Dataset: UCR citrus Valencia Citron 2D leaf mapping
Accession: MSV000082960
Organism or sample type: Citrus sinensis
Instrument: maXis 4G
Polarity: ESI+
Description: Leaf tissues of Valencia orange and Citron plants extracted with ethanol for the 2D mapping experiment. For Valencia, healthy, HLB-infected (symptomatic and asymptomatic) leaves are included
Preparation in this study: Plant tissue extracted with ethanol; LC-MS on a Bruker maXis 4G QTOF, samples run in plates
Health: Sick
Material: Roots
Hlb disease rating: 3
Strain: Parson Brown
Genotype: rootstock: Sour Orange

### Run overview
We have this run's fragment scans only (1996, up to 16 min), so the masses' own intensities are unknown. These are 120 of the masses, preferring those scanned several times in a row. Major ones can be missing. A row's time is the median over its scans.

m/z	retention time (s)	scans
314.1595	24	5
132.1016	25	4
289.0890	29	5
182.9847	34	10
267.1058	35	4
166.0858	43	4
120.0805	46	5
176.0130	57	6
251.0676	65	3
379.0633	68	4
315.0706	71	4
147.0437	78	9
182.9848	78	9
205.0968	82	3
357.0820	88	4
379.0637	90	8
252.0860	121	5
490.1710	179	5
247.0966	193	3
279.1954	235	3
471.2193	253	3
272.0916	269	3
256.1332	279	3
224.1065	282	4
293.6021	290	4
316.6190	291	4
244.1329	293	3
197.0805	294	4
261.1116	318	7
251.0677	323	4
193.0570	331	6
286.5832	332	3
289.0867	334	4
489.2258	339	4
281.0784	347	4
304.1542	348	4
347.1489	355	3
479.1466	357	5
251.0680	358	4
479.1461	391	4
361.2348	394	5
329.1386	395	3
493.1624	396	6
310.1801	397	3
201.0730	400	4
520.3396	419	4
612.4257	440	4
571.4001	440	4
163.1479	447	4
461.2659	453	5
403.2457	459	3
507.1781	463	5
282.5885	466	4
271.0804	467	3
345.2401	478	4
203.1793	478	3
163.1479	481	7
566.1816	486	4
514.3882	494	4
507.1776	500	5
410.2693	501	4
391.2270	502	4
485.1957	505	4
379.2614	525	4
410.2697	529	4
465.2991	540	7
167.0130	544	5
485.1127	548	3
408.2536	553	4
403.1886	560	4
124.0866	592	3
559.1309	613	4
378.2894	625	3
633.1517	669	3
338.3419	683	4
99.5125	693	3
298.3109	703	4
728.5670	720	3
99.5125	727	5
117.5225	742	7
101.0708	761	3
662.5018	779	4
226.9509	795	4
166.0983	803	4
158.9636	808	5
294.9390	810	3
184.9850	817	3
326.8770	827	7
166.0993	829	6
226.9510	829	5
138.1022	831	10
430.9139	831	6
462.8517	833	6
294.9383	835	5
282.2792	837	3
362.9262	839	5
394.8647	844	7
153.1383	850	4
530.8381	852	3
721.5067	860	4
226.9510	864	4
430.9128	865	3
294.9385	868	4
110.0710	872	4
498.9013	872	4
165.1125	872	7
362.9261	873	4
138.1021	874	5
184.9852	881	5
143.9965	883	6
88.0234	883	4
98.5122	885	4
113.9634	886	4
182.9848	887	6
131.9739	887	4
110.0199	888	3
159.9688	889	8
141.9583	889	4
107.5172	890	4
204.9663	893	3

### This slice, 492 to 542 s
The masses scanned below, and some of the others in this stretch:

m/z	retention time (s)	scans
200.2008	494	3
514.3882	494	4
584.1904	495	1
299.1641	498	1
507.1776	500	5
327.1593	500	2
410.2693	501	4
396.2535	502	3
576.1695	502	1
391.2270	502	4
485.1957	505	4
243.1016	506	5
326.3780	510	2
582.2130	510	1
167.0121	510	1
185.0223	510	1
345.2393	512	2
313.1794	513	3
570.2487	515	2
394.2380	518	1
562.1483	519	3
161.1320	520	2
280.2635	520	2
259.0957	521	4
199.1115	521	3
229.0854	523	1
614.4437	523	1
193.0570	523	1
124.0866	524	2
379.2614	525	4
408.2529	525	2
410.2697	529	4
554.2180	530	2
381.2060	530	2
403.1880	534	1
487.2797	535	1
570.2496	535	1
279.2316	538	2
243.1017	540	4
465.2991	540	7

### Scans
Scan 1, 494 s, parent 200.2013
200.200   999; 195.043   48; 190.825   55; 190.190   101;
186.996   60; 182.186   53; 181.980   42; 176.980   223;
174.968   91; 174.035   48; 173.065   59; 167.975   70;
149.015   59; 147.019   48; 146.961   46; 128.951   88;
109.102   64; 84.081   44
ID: Best ion formula, uncertain: C12H26NO+.

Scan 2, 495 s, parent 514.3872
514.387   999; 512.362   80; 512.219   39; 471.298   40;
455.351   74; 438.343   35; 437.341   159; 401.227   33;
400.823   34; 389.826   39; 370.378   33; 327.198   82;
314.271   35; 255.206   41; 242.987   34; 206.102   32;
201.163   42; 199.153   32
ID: Best ion formula, uncertain: C32H52NO4+. This scan alone may not settle the call.

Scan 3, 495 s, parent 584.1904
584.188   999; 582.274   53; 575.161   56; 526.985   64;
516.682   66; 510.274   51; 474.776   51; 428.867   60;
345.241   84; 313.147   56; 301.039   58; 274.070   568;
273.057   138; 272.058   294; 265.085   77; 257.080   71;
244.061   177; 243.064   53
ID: The ion is C33H30NO9+. This scan alone may not settle the call.
Peak formulas, by exact mass:
- m/z 584.188 C33H30NO9+ (precursor)
- m/z 274.070 C14H12NO5+
- m/z 265.085 C17H13O3+
- m/z 257.080 C15H13O4+
- m/z 244.061 C13H10NO4+
- m/z 243.064 C14H11O4+

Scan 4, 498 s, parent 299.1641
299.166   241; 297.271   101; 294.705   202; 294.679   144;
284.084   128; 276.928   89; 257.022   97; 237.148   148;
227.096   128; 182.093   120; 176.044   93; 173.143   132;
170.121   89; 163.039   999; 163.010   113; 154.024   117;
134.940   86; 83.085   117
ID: Best ion formula, uncertain: C19H23O3+.
Peak formulas, by exact mass:
- m/z 299.166 C19H23O3+ (precursor)
- m/z 163.039 C9H7O3+ (C10H16 lost)
- m/z 83.085 C6H11+

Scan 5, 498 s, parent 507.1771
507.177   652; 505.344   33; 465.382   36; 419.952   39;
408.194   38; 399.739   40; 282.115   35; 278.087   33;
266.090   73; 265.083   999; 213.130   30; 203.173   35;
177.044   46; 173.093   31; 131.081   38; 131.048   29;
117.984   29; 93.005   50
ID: Best ion formula, uncertain: C30H28NaO6+. This scan alone may not settle the call.
Peak formulas, by exact mass:
- m/z 507.177 C30H28NaO6+ (precursor)
- m/z 265.083 C15H14NaO3+

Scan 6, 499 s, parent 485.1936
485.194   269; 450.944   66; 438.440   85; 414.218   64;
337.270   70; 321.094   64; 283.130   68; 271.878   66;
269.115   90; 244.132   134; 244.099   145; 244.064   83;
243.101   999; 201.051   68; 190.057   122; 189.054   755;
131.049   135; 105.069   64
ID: Best ion formula, uncertain: C30H29O6+. This scan alone may not settle the call.
Peak formulas, by exact mass:
- m/z 485.194 C30H29O6+ (precursor)
- m/z 283.130 C18H19O3+
- m/z 269.115 C17H17O3+
- m/z 243.101 C15H15O3+
- m/z 189.054 C11H9O3+
- m/z 131.049 C9H7O+
- m/z 105.069 C8H9+

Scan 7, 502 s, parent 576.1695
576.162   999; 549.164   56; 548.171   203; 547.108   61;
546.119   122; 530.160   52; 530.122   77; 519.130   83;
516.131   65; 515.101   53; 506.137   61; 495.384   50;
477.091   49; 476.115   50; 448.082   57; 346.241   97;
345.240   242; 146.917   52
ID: Precursor loses CO to 548.171, CH2O2 to 530.160. Formula: undetermined. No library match.

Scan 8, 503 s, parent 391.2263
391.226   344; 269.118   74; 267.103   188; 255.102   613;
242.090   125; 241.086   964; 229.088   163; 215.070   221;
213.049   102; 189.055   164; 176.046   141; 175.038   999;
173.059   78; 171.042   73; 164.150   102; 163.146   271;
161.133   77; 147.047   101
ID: Best ion formula, uncertain: C26H31O3+. This scan alone may not settle the call.
Peak formulas, by exact mass:
- m/z 391.226 C26H31O3+ (precursor)
- m/z 269.118 C17H17O3+ (C9H14 lost)
- m/z 267.103 C17H15O3+ (C9H16 lost)
- m/z 255.102 C16H15O3+ (C10H16 lost)
- m/z 241.086 C15H13O3+ (C11H18 lost)
- m/z 215.070 C13H11O3+ (C13H20 lost)
- m/z 189.055 C11H9O3+
- m/z 175.038 C10H7O3+
- m/z 173.059 C11H9O2+
- m/z 161.133 C12H17+

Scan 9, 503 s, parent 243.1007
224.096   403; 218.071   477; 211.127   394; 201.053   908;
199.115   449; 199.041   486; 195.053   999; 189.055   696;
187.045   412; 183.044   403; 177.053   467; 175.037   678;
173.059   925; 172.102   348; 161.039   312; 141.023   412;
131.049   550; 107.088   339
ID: Precursor loses C3H6 to 201.053, C5H8 to 175.037. Formula: undetermined. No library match.

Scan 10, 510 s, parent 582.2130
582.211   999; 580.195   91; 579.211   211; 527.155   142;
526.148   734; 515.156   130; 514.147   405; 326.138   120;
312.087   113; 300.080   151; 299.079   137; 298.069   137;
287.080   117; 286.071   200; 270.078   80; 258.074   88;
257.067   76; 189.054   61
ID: Precursor loses C4H8 to 526.148, C5H8 to 514.147. Tentative formulas, best first: C34H32NO8+ 0.12. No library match.

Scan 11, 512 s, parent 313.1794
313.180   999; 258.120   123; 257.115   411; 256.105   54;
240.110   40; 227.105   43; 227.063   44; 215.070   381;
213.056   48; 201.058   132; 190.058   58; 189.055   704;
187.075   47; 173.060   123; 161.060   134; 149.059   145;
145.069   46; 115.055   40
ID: Likely formula C20H24O3 ([M+H]+, ion C20H25O3+).
Peak formulas, by exact mass:
- m/z 313.180 C20H25O3+ (precursor)
- m/z 257.115 C16H17O3+ (C4H8 lost)
- m/z 227.105 C15H15O2+ (C5H10O lost)
- m/z 215.070 C13H11O3+ (C7H14 lost)
- m/z 213.056 C13H9O3+ (C7H16 lost)
- m/z 189.055 C11H9O3+ (C9H16 lost)
- m/z 187.075 C12H11O2+ (C8H14O lost)
- m/z 173.060 C11H9O2+ (C9H16O lost)
- m/z 161.060 C10H9O2+ (C10H16O lost)
- m/z 149.059 C9H9O2+ (C11H16O lost)
- m/z 115.055 C9H7+ (C11H18O3 lost)

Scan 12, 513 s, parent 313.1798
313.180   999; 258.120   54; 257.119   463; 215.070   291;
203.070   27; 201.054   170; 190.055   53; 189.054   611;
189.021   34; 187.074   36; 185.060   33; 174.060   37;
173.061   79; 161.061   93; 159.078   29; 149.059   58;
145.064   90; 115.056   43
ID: Likely formula C20H24O3 ([M+H]+, ion C20H25O3+).
Peak formulas, by exact mass:
- m/z 313.180 C20H25O3+ (precursor)
- m/z 257.119 C16H17O3+ (C4H8 lost)
- m/z 215.070 C13H11O3+ (C7H14 lost)
- m/z 203.070 C12H11O3+ (C8H14 lost)
- m/z 201.054 C12H9O3+ (C8H16 lost)
- m/z 189.054 C11H9O3+ (C9H16 lost)
- m/z 187.074 C12H11O2+ (C8H14O lost)
- m/z 185.060 C12H9O2+ (C8H16O lost)
- m/z 173.061 C11H9O2+ (C9H16O lost)
- m/z 149.059 C9H9O2+ (C11H16O lost)
- m/z 145.064 C10H9O+ (C10H16O2 lost)

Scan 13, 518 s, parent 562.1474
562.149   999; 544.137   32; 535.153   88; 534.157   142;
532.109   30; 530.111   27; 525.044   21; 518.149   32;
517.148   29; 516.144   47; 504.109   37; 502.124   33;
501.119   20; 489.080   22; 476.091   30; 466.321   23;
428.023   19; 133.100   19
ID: Likely formula C33H23NO8 ([M+H]+, ion C33H24NO8+). This scan alone may not settle the call.
Peak formulas, by exact mass:
- m/z 562.149 C33H24NO8+ (precursor)
- m/z 544.137 C33H22NO7+ (H2O lost)
- m/z 534.157 C32H24NO7+ (CO lost)
- m/z 516.144 C32H22NO6+ (CH2O2 lost)
- m/z 504.109 C30H18NO7+ (C3H6O lost)
- m/z 502.124 C31H20NO6+ (C2H4O2 lost)

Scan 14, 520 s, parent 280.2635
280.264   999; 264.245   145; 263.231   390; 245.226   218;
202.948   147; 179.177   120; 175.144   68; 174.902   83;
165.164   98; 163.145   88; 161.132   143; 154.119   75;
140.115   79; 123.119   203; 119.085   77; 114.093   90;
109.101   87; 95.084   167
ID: Best ion formula, uncertain: C18H34NO+.

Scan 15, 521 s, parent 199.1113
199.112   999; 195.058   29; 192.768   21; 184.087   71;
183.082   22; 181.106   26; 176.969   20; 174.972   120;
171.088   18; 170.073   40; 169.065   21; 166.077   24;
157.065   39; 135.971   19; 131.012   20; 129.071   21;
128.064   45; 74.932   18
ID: Best ion formula, uncertain: C14H15O+.

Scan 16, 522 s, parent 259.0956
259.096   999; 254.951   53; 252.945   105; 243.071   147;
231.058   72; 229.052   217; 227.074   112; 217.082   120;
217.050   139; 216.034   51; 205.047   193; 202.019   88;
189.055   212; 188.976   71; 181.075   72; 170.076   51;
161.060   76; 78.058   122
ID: Best ion formula, uncertain: C15H15O4+.

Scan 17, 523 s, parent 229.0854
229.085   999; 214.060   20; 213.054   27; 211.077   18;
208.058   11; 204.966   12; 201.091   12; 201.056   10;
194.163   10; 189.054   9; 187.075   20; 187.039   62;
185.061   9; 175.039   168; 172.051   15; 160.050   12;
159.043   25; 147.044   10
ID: Likely formula C14H12O3 ([M+H]+, ion C14H13O3+).
Peak formulas, by exact mass:
- m/z 229.085 C14H13O3+ (precursor)
- m/z 213.054 C13H9O3+ (CH4 lost)
- m/z 201.091 C13H13O2+ (CO lost)
- m/z 189.054 C11H9O3+ (C3H4 lost)
- m/z 187.075 C12H11O2+ (C2H2O lost)
- m/z 187.039 C11H7O3+ (C3H6 lost)
- m/z 175.039 C10H7O3+ (C4H6 lost)
- m/z 159.043 C10H7O2+ (C4H6O lost)
- m/z 147.044 C9H7O2+ (C5H6O lost)
Candidates for C14H12O3 [M+H]+, with the chance of each:
- Seselin, CC1(C)C=Cc2c(ccc3ccc(=O)oc23)O1 (0.18)
- Xanthyletin, CC1(C)C=Cc2cc3ccc(=O)oc3cc2O1 (0.11)
- something else (0.71)

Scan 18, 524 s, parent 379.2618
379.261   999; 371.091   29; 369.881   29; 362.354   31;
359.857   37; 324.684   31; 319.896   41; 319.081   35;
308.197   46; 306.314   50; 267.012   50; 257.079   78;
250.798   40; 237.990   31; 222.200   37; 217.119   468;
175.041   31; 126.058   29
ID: The ion is C24H36NaO2+. Another ion of the same compound would help confirm this.
Peak formulas, by exact mass:
- m/z 379.261 C24H36NaO2+ (precursor)
- m/z 217.119 C12H18NaO2+ (C12H18 lost)

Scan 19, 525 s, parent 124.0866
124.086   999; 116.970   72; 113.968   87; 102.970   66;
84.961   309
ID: Likely formula C6H9N3 ([M+H]+, ion C6H10N3+).

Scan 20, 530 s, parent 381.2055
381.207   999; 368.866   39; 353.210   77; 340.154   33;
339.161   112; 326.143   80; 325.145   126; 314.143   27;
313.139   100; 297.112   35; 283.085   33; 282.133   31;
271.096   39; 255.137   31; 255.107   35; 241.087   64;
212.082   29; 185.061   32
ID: Tentatively Clausarin, C=CC(C)(C)c1cc2c(O)c3c(c(C(C)(C)C=C)c2oc1=O)OC(C)(C)C=C3 (C24H28O4, [M+H]+).

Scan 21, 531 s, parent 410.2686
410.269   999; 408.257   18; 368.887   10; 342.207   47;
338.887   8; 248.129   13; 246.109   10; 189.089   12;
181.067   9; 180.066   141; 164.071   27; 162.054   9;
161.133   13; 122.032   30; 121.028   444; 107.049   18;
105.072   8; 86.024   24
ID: Best ion formula, uncertain: C26H36NO3+.
Peak formulas, by exact mass:
- m/z 410.269 C26H36NO3+ (precursor)
- m/z 342.207 C21H28NO3+ (C5H8 lost)
- m/z 180.066 C9H10NO3+
- m/z 164.071 C9H10NO2+
- m/z 121.028 C7H5O2+
- m/z 107.049 C7H7O+
- m/z 86.024 C3H4NO2+

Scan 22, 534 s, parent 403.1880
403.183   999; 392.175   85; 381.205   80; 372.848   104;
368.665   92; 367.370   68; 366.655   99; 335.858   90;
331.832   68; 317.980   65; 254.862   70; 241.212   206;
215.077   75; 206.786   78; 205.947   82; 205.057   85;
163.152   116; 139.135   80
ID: Comes out with scan 20, and the two masses fit one molecule, C24H28O4, as [M+H]+ there and [M+Na]+ here. The ion is then C24H28NaO4+.

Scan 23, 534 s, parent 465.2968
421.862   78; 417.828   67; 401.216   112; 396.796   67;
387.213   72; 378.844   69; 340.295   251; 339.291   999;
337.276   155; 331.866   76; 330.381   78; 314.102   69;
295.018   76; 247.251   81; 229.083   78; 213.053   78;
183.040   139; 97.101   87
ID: Best ion formula, uncertain: C23H46O7P+.
Peak formulas, by exact mass:
- m/z 339.291 C21H39O3+ (C2H7O4P lost)
- m/z 337.276 C21H37O3+
- m/z 229.083 C7H18O6P+
- m/z 97.101 C7H13+
Candidates for C23H45O7P [M+H]+, with the chance of each:
- CCCCCCCCC=CCCCCCCCC(=O)OCC(O)COP(=O)(O)OCC (0.38)
- CCCCCCCCC=CCCCCCCCC(=O)OCC(O)COP(=O)(OC)OC (0.07)
- something else (0.55)

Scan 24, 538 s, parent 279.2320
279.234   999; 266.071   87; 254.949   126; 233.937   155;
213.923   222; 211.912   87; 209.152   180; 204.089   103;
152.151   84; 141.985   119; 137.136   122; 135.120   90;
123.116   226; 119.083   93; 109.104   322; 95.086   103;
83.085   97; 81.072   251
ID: The ion is C18H31O2+.

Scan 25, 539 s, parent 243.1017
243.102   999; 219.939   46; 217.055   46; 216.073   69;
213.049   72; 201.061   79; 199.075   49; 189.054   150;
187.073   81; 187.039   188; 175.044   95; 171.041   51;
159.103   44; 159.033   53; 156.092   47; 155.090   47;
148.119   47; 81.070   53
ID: The ion is C15H15O3+.

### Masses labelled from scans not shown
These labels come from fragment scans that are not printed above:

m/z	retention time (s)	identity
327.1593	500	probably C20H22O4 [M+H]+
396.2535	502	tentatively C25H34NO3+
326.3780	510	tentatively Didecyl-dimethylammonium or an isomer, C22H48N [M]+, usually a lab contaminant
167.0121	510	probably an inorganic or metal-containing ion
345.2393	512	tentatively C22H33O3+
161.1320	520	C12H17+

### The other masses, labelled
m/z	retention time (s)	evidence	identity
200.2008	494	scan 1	tentatively C12H26NO+
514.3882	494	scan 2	tentatively C32H52NO4+
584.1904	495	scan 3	probably C33H30NO9+
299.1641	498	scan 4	tentatively C19H23O3+
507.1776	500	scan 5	tentatively C30H28NaO6+
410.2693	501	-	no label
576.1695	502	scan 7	no label
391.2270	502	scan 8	tentatively C26H31O3+
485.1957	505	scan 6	tentatively C30H29O6+
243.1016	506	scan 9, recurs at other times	no label (perhaps background, or a peak's tail)
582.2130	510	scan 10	no label
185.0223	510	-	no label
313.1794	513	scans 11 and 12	probably C20H24O3 [M+H]+
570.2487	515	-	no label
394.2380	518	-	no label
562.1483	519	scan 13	probably C33H23NO8 [M+H]+
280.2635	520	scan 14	tentatively C18H34NO+
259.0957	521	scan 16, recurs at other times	tentatively C15H15O4+ (perhaps background, or a peak's tail)
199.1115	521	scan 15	tentatively C14H15O+
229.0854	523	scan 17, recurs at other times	probably C14H12O3 [M+H]+ (perhaps background, or a peak's tail)
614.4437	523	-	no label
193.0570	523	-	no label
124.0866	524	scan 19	probably C6H9N3 [M+H]+
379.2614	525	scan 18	probably C24H36NaO2+
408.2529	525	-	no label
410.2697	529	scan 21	tentatively C26H36NO3+
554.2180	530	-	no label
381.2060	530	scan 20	tentatively Clausarin, C24H28O4 [M+H]+
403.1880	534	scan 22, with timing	probably [M+Na]+ of the molecule that gives 381.2060 (tentatively Clausarin)
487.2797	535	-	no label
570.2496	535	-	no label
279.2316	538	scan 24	probably C18H31O2+
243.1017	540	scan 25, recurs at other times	probably C15H15O3+ (perhaps background, or a peak's tail)
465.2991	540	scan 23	tentatively C23H46O7P+

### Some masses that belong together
- At 530 s, 2 masses probably come from one molecule, tentatively Clausarin (C24H28O4): 381.2060 [M+H]+ and 403.1880 [M+Na]+.